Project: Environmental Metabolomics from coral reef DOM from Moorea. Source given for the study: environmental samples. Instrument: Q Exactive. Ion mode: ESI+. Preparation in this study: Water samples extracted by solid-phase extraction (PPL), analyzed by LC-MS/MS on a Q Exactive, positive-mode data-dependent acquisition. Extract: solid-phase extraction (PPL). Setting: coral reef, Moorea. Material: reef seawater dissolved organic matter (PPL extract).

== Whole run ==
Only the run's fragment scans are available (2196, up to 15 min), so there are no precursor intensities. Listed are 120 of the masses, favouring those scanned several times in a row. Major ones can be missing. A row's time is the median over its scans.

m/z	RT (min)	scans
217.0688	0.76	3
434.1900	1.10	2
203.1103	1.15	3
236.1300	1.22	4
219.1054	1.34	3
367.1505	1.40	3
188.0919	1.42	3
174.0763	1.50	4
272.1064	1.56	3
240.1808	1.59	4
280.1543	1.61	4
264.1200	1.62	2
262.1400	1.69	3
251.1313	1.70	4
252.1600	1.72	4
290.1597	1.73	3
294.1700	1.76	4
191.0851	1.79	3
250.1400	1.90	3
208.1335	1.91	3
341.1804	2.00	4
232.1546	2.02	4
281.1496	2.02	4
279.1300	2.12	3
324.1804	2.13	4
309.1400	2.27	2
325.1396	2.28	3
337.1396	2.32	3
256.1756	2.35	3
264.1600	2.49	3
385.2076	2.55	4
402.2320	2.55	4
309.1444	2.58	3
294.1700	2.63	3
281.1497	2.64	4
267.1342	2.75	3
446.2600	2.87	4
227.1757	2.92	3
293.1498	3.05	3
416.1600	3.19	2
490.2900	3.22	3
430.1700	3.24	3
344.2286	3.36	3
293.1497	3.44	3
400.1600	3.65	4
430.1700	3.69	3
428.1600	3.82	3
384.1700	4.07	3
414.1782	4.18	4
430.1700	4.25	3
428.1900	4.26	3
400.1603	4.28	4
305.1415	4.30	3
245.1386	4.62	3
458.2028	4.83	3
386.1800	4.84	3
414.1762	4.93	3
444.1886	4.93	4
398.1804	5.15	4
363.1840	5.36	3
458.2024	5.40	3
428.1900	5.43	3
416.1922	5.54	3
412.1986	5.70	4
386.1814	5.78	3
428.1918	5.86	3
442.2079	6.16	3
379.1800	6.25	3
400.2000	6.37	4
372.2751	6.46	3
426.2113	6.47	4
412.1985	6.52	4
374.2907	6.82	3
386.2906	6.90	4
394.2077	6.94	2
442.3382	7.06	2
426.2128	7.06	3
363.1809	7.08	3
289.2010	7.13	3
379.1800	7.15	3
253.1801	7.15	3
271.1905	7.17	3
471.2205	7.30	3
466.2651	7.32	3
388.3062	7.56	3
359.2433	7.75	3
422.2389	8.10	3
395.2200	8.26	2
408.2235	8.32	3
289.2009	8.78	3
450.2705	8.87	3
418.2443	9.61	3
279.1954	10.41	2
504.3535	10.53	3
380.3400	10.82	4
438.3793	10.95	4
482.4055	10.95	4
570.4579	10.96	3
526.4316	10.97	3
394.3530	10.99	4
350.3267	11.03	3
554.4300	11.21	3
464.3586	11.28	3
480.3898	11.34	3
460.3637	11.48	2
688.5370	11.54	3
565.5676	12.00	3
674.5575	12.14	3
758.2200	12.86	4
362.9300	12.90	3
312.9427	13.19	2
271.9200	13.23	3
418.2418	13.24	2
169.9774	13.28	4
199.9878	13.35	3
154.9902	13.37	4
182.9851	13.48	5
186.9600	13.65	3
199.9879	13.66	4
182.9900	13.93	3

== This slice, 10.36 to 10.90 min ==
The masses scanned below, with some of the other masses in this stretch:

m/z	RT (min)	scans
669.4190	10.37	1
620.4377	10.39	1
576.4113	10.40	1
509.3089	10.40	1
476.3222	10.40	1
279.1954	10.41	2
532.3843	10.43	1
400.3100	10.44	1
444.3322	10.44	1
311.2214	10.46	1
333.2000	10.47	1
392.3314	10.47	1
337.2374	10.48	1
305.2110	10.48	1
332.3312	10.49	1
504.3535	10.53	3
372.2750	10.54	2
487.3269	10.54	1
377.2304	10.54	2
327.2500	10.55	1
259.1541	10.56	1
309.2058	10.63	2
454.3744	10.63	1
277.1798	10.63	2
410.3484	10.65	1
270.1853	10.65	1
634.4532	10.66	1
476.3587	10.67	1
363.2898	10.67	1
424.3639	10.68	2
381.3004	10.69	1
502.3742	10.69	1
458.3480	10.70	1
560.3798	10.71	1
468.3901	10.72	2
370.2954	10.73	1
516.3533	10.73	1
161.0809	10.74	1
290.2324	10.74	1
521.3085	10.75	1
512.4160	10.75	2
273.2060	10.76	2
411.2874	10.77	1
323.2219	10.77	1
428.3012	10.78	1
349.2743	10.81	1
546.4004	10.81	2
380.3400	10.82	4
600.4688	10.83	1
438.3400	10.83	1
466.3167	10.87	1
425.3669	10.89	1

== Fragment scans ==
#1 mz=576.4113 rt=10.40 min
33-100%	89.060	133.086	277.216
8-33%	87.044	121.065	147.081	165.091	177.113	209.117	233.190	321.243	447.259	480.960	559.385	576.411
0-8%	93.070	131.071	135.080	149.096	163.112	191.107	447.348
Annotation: Tentatively Anapoe-X-114, CC(C)(C)CC(C)(C)c1ccc(OCCOCCOCCOCCOCCOCCOCCOCCO)cc1 (C30H54O9, [M+NH4]+). Estimated probability 0.53.
Ranked candidates for C30H54O9 [M+NH4]+: 0.53 Anapoe-X-114, CC(C)(C)CC(C)(C)c1ccc(OCCOCCOCCOCCOCCOCCOCCOCCO)cc1 | 0.11 CCCCCCCCc1ccc(OCCOCCOCCOCCOCCOCCOCCOCCO)cc1 | 0.36 none of these
Assigned peaks: 87.044 C4H7O2+ | 89.060 C4H9O2+ | 93.070 C7H9+ | 121.065 C8H9O+ | 131.071 C6H11O3+ | 133.086 C6H13O3+ | 135.080 C9H11O+ | 147.081 C10H11O+ | 149.096 C10H13O+ | 163.112 C11H15O+ | 165.091 C10H13O2+ | 177.113 C8H17O4+ | 191.107 C12H15O2+ | 209.117 C12H17O3+ | 233.190 C16H25O+ | 277.216 C18H29O2+ | 447.259 C22H39O9+ | 447.348 C28H47O4+ | 559.385 C30H55O9+ | 576.411 C30H58NO9+ (precursor)

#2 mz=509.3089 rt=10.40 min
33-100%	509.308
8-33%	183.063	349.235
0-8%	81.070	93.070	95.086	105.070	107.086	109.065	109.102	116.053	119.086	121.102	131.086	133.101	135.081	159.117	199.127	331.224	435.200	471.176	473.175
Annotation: Ion C26H46NaO8+, likely [M+Na]+ of C26H46O8; structure open. Estimated probability 0.84.
Assigned peaks: 81.070 C6H9+ | 93.070 C7H9+ | 95.086 C7H11+ | 105.070 C8H9+ | 107.086 C8H11+ | 109.065 C7H9O+ | 109.102 C8H13+ | 119.086 C9H11+ | 121.102 C9H13+ | 131.086 C10H11+ | 133.101 C10H13+ | 135.081 C9H11O+ | 159.117 C12H15+ | 183.063 C7H12NaO4+ | 331.224 C19H32NaO3+ | 349.235 C19H34NaO4+ | 509.308 C26H46NaO8+ (precursor)

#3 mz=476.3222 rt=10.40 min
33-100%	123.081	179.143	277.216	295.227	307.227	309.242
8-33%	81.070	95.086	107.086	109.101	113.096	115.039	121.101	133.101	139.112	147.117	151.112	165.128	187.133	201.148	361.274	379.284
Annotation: Ion C24H46NO8+, likely [M+NH4]+ of C24H42O8; structure open. A better scan would help confirm this. Estimated probability 0.75.
Assigned peaks: 81.070 C6H9+ | 95.086 C7H11+ | 107.086 C8H11+ | 109.101 C8H13+ | 113.096 C7H13O+ | 115.039 C5H7O3+ | 121.101 C9H13+ | 123.081 C8H11O+ | 133.101 C10H13+ | 139.112 C9H15O+ | 147.117 C11H15+ | 151.112 C10H15O+ | 165.128 C11H17O+ | 179.143 C12H19O+ | 187.133 C10H19O3+ | 201.148 C11H21O3+ | 295.227 C18H31O3+ | 309.242 C19H33O3+ | 361.274 C23H37O3+ | 379.284 C23H39O4+

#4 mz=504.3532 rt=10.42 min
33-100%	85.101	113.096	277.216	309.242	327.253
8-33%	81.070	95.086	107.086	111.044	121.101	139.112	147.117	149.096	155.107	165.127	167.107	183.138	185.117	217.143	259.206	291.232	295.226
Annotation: Ion C26H50NO8+, likely [M+NH4]+ of C26H46O8; structure open. Estimated probability 0.87.
Assigned peaks: 81.070 C6H9+ | 85.101 C6H13+ | 95.086 C7H11+ | 107.086 C8H11+ | 111.044 C6H7O2+ | 113.096 C7H13O+ | 121.101 C9H13+ | 139.112 C9H15O+ | 147.117 C11H15+ | 149.096 C10H13O+ | 155.107 C9H15O2+ | 165.127 C11H17O+ | 167.107 C10H15O2+ | 183.138 C11H19O2+ | 185.117 C10H17O3+ | 217.143 C11H21O4+ | 259.206 C18H27O+ | 277.216 C18H29O2+ | 295.226 C18H31O3+ | 309.242 C19H33O3+ | 327.253 C19H35O4+

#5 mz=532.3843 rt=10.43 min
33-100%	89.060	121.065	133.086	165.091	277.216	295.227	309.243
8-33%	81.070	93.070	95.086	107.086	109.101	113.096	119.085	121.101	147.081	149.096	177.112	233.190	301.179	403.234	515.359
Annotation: [M+NH4]+ of C28H50O8; a weak lead is CC(C)(C)CC(C)(C)c1ccc(OCCOCCOCCOCCOCCOCCOCCO)cc1 or something close to it. Estimated probability 0.50.
Ranked candidates for C28H50O8 [M+NH4]+: 0.29 CC(C)(C)CC(C)(C)c1ccc(OCCOCCOCCOCCOCCOCCOCCO)cc1 | 0.71 none of these
Assigned peaks: 81.070 C6H9+ | 93.070 C7H9+ | 95.086 C7H11+ | 107.086 C8H11+ | 109.101 C8H13+ | 113.096 C7H13O+ | 119.085 C9H11+ | 121.065 C8H9O+ | 121.101 C9H13+ | 147.081 C10H11O+ | 149.096 C10H13O+ | 165.091 C10H13O2+ | 233.190 C16H25O+ | 277.216 C18H29O2+ | 295.227 C18H31O3+ | 309.243 C19H33O3+ | 403.234 C20H35O8+ | 515.359 C28H51O8+

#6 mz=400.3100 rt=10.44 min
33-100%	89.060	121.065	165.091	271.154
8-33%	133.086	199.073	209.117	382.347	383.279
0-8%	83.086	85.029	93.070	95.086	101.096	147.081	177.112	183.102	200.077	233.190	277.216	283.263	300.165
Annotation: Low-mass fragments fit 165.091 C10H13O2+, 133.086 C6H13O3+, 121.065 C8H9O+, 93.070 C7H9+, 89.060 C4H9O2+, 85.029 C4H5O2+. Possible markers: 133.086 (polyethylene glycol unit), 89.060 (polyethylene glycol unit).

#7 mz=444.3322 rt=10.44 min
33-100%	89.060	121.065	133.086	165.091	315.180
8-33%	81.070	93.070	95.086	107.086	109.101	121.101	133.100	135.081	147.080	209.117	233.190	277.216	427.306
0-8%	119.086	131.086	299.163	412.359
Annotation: Tentatively CC(C)(C)CC(C)(C)c1ccc(OCCOCCOCCOCCOCCO)cc1 (C24H42O6, [M+NH4]+). Estimated probability 0.54.
Ranked candidates for C24H42O6 [M+NH4]+: 0.54 CC(C)(C)CC(C)(C)c1ccc(OCCOCCOCCOCCOCCO)cc1 | 0.46 none of these
Assigned peaks: 81.070 C6H9+ | 93.070 C7H9+ | 95.086 C7H11+ | 107.086 C8H11+ | 109.101 C8H13+ | 119.086 C9H11+ | 121.065 C8H9O+ | 121.101 C9H13+ | 131.086 C10H11+ | 133.100 C10H13+ | 135.081 C9H11O+ | 147.080 C10H11O+ | 165.091 C10H13O2+ | 209.117 C12H17O3+ | 233.190 C16H25O+ | 315.180 C16H27O6+ | 427.306 C24H43O6+

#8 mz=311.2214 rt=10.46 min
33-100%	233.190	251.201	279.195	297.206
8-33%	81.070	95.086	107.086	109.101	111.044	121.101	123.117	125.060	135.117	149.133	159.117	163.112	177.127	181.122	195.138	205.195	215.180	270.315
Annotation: Ion C18H31O4+, likely [M+H]+ of C18H30O4; structure open. Estimated probability 0.81.
Assigned peaks: 81.070 C6H9+ | 95.086 C7H11+ | 107.086 C8H11+ | 109.101 C8H13+ | 111.044 C6H7O2+ | 121.101 C9H13+ | 123.117 C9H15+ | 125.060 C7H9O2+ | 135.117 C10H15+ | 149.133 C11H17+ | 159.117 C12H15+ | 163.112 C11H15O+ | 177.127 C12H17O+ | 181.122 C11H17O2+ | 195.138 C12H19O2+ | 205.195 C15H25+ | 215.180 C16H23+ | 233.190 C16H25O+ | 251.201 C16H27O2+ | 279.195 C17H27O3+ | 297.206 C17H29O4+

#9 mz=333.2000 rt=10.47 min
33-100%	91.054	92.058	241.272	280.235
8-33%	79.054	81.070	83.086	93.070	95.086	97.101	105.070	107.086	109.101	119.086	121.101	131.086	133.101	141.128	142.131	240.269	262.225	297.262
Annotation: Low-mass fragments fit 141.128 C9H17O+, 133.101 C10H13+, 131.086 C10H11+, 121.101 C9H13+, 119.086 C9H11+, 109.101 C8H13+, 107.086 C8H11+, 105.070 C8H9+, 97.101 C7H13+, 95.086 C7H11+, 93.070 C7H9+, 91.054 C7H7+, 83.086 C6H11+, 81.070 C6H9+, 79.054 C6H7+. Possible markers: 91.054 (benzyl or tropylium).

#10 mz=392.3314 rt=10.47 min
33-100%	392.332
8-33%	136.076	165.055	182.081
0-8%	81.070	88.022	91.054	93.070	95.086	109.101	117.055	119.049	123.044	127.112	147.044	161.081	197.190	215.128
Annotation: Low-mass fragments fit 136.076 C8H10NO+, 127.112 C8H15O+, 123.044 C7H7O2+, 117.055 C5H9O3+, 109.101 C8H13+, 95.086 C7H11+, 91.054 C7H7+, 81.070 C6H9+. Possible markers: 136.076 (tyrosine immonium).

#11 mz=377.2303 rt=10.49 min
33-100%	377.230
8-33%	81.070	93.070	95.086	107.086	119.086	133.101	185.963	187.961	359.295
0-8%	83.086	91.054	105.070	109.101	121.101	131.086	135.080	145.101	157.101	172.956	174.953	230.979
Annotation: Best ion formula, uncertain: C20H34NaO5+. Estimated probability 0.66.
Assigned peaks: 81.070 C6H9+ | 83.086 C6H11+ | 91.054 C7H7+ | 93.070 C7H9+ | 95.086 C7H11+ | 105.070 C8H9+ | 107.086 C8H11+ | 109.101 C8H13+ | 119.086 C9H11+ | 121.101 C9H13+ | 131.086 C10H11+ | 133.101 C10H13+ | 135.080 C9H11O+ | 145.101 C11H13+ | 157.101 C12H13+ | 377.230 C20H34NaO5+ (precursor)

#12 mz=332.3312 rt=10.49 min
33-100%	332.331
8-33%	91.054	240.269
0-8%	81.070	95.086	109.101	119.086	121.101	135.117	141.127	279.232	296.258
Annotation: Ion formula C23H42N+; adduct and structure open. Estimated probability 1.00. Likely class: Benzene and substituted derivatives.
Assigned peaks: 91.054 C7H7+ | 119.086 C9H11+ | 240.269 C16H34N+ | 332.331 C23H42N+ (precursor)

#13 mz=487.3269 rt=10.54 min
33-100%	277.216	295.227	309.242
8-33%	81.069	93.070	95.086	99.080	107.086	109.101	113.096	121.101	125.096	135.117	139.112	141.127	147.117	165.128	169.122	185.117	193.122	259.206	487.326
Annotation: Comes out with scan 4, and together they fit one molecule, C26H46O8, as [M+NH4]+ there and [M+H]+ here. So this ion is probably C26H47O8+.
Assigned peaks: 81.069 C6H9+ | 93.070 C7H9+ | 95.086 C7H11+ | 99.080 C6H11O+ | 107.086 C8H11+ | 109.101 C8H13+ | 113.096 C7H13O+ | 121.101 C9H13+ | 125.096 C8H13O+ | 135.117 C10H15+ | 139.112 C9H15O+ | 141.127 C9H17O+ | 147.117 C11H15+ | 165.128 C11H17O+ | 169.122 C10H17O2+ | 185.117 C10H17O3+ | 193.122 C12H17O2+ | 259.206 C18H27O+ | 277.216 C18H29O2+ | 295.227 C18H31O3+ | 309.242 C19H33O3+ | 487.326 C26H47O8+ (precursor)

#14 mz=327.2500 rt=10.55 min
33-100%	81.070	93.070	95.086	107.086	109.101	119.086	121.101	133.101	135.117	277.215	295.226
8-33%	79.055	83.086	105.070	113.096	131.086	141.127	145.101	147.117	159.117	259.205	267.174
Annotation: Best ion formula, uncertain: C17H36NaO4+. This ion alone may not settle the call. Estimated probability 0.54.
Assigned peaks: 79.055 C6H7+ | 81.070 C6H9+ | 83.086 C6H11+ | 93.070 C7H9+ | 95.086 C7H11+ | 105.070 C8H9+ | 107.086 C8H11+ | 109.101 C8H13+ | 113.096 C7H13O+ | 119.086 C9H11+ | 121.101 C9H13+ | 133.101 C10H13+ | 135.117 C10H15+ | 141.127 C9H17O+ | 147.117 C11H15+

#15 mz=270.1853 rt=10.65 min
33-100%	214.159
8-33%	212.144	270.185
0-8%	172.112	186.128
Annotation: Ion C18H24NO+, likely [M+H]+ of C18H23NO; structure open. Estimated probability 0.88. Likely class: Indoles and derivatives.
Assigned peaks: 172.112 C12H14N+ | 212.144 C15H18N+ | 214.159 C15H20N+ | 270.185 C18H24NO+ (precursor)

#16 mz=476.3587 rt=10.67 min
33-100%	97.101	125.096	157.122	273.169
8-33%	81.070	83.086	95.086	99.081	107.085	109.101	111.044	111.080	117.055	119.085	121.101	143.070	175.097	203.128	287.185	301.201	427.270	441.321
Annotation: Ion C25H50NO7+, likely [M+NH4]+ of C25H46O7; structure open. Estimated probability 0.98.
Assigned peaks: 81.070 C6H9+ | 83.086 C6H11+ | 95.086 C7H11+ | 97.101 C7H13+ | 99.081 C6H11O+ | 107.085 C8H11+ | 109.101 C8H13+ | 111.044 C6H7O2+ | 111.080 C7H11O+ | 117.055 C5H9O3+ | 119.085 C9H11+ | 121.101 C9H13+ | 125.096 C8H13O+ | 143.070 C7H11O3+ | 157.122 C9H17O2+ | 175.097 C8H15O4+ | 203.128 C10H19O4+ | 273.169 C14H25O5+ | 287.185 C15H27O5+ | 301.201 C16H29O5+ | 441.321 C25H45O6+

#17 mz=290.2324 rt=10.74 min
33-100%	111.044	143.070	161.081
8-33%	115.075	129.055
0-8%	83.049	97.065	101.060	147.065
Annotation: Ion C15H32NO4+, likely [M+NH4]+ of C15H28O4; structure open. Estimated probability 0.96.
Assigned peaks: 101.060 C5H9O2+ | 111.044 C6H7O2+ | 115.075 C6H11O2+ | 129.055 C6H9O3+ | 143.070 C7H11O3+ | 147.065 C6H11O4+ | 161.081 C7H13O4+

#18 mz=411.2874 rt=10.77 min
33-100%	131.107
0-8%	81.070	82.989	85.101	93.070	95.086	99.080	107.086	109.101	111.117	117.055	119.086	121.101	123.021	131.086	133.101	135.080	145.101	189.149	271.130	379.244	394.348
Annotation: Ion formula C25H40NaO3+; adduct and structure open. This ion alone may not settle the call. Estimated probability 0.93.
Assigned peaks: 81.070 C6H9+ | 93.070 C7H9+ | 95.086 C7H11+ | 109.101 C8H13+ | 117.055 C5H9O3+ | 121.101 C9H13+ | 131.107 C7H15O2+ | 133.101 C10H13+ | 189.149 C10H21O3+ | 271.130 C15H20NaO3+

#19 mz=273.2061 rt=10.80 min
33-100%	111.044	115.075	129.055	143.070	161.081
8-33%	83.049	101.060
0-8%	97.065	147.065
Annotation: Ion C15H29O4+, likely [M+H]+ of C15H28O4; structure open. Estimated probability 0.99. Likely class: Fatty Acyls.
Assigned peaks: 83.049 C5H7O+ | 97.065 C6H9O+ | 101.060 C5H9O2+ | 111.044 C6H7O2+ | 115.075 C6H11O2+ | 129.055 C6H9O3+ | 143.070 C7H11O3+ | 147.065 C6H11O4+ | 161.081 C7H13O4+

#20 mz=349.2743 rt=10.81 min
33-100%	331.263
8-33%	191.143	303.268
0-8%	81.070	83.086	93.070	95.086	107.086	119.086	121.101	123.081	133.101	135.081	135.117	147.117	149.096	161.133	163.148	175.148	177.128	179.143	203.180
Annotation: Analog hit: Prostaglandin A1 | CCCCCC(O)C=CC1C=CC(=O)C1CCCCCCC(=O)O | [M+H-H2O]+ | delta +30.0470 | +C2H6. Ion formula C22H37O3+. The link is tentative.
Assigned peaks: 81.070 C6H9+ | 83.086 C6H11+ | 93.070 C7H9+ | 95.086 C7H11+ | 107.086 C8H11+ | 119.086 C9H11+ | 121.101 C9H13+ | 123.081 C8H11O+ | 133.101 C10H13+ | 135.081 C9H11O+ | 135.117 C10H15+ | 147.117 C11H15+ | 161.133 C12H17+ | 163.148 C12H19+ | 175.148 C13H19+ | 177.128 C12H17O+ | 191.143 C13H19O+ | 203.180 C15H23+ | 303.268 C21H35O+ | 331.263 C22H35O2+

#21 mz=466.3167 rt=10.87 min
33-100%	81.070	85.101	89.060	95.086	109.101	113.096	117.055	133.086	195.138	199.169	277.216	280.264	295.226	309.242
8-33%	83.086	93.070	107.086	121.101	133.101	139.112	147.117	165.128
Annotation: Ion formula C26H44NO6+; adduct and structure open. Estimated probability 0.95.
Assigned peaks: 81.070 C6H9+ | 83.086 C6H11+ | 85.101 C6H13+ | 93.070 C7H9+ | 95.086 C7H11+ | 107.086 C8H11+ | 109.101 C8H13+ | 113.096 C7H13O+ | 117.055 C5H9O3+ | 121.101 C9H13+ | 133.101 C10H13+ | 139.112 C9H15O+ | 147.117 C11H15+ | 165.128 C11H17O+ | 195.138 C12H19O2+ | 199.169 C12H23O2+ | 277.216 C18H29O2+ | 280.264 C18H34NO+ | 295.226 C18H31O3+ | 309.242 C19H33O3+

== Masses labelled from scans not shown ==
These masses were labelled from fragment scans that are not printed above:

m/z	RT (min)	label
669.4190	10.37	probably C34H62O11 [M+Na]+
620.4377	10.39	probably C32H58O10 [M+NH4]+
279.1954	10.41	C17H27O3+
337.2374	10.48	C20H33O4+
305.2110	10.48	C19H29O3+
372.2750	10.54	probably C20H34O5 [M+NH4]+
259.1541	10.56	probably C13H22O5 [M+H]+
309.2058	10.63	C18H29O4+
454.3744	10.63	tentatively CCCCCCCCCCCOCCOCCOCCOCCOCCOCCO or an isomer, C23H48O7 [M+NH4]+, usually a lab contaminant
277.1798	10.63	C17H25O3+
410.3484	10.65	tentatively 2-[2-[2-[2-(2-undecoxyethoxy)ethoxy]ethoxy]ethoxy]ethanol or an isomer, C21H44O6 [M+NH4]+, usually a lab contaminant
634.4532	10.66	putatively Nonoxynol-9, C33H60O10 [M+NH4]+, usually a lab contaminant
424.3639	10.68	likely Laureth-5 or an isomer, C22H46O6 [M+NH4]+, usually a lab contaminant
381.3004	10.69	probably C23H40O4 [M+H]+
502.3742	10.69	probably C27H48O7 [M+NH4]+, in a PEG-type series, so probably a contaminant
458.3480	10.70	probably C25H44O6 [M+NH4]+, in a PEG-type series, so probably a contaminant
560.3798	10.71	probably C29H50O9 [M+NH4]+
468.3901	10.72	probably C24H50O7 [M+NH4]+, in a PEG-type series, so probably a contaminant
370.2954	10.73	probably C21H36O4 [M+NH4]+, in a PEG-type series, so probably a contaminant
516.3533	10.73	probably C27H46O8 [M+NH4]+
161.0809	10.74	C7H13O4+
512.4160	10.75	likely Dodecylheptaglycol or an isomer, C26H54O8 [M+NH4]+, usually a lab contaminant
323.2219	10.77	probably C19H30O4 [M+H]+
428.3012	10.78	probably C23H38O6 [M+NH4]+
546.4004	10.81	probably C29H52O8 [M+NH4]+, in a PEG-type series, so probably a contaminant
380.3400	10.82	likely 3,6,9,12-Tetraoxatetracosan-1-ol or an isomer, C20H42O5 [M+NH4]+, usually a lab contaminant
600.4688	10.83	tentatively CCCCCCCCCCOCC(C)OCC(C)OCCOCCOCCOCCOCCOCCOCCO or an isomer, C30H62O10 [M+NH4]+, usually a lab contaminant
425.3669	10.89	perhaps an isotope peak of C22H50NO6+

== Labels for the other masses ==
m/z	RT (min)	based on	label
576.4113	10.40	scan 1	tentatively Anapoe-X-114, C30H54O9 [M+NH4]+, usually a lab contaminant
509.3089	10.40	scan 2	probably C26H46O8 [M+Na]+
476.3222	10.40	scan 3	probably C24H42O8 [M+NH4]+
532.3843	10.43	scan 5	tentatively CC(C)(C)CC(C)(C)c1ccc(OCCOCCOCCOCCOCCOCCOCCO)cc1 or an isomer, C28H50O8 [M+NH4]+, usually a lab contaminant
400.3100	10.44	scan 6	no label
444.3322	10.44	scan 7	tentatively CC(C)(C)CC(C)(C)c1ccc(OCCOCCOCCOCCOCCO)cc1, C24H42O6 [M+NH4]+, usually a lab contaminant
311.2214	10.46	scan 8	probably C18H30O4 [M+H]+
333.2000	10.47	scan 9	no label
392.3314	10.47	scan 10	no label
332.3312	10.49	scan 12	C23H42N+
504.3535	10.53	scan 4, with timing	probably [M+NH4]+ of the molecule that gives 487.3269 (C26H46O8)
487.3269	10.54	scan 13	probably C26H46O8 [M+H]+
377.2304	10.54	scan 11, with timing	probably [M+Na]+ of the molecule that gives 372.2750 (C20H34O5)
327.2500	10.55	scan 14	tentatively C17H36NaO4+
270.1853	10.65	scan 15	probably C18H23NO [M+H]+
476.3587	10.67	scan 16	probably C25H46O7 [M+NH4]+
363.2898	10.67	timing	probably [M+H-H2O]+ of the molecule that gives 381.3004 (C23H40O4)
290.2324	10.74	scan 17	probably C15H28O4 [M+NH4]+
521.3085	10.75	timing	probably [M+Na]+ of the molecule that gives 516.3533 (C27H46O8)
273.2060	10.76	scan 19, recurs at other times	probably C15H28O4 [M+H]+ (perhaps background, or a peak's tail)
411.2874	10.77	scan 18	probably C25H40NaO3+
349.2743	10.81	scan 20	C22H37O3+
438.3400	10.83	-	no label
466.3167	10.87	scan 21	C26H44NO6+

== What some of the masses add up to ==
- At 10.54 min, 2 masses probably come from one molecule, C20H34O5: 372.2750 [M+NH4]+ and 377.2304 [M+Na]+.
- At 10.54 min, 2 masses probably come from one molecule, C26H46O8: 487.3269 [M+H]+ and 504.3535 [M+NH4]+.
- At 10.69 min, 2 masses probably come from one molecule, C23H40O4: 381.3004 [M+H]+ and 363.2898 [M+H-H2O]+.
- At 10.73 min, 2 masses probably come from one molecule, C27H46O8: 516.3533 [M+NH4]+ and 521.3085 [M+Na]+.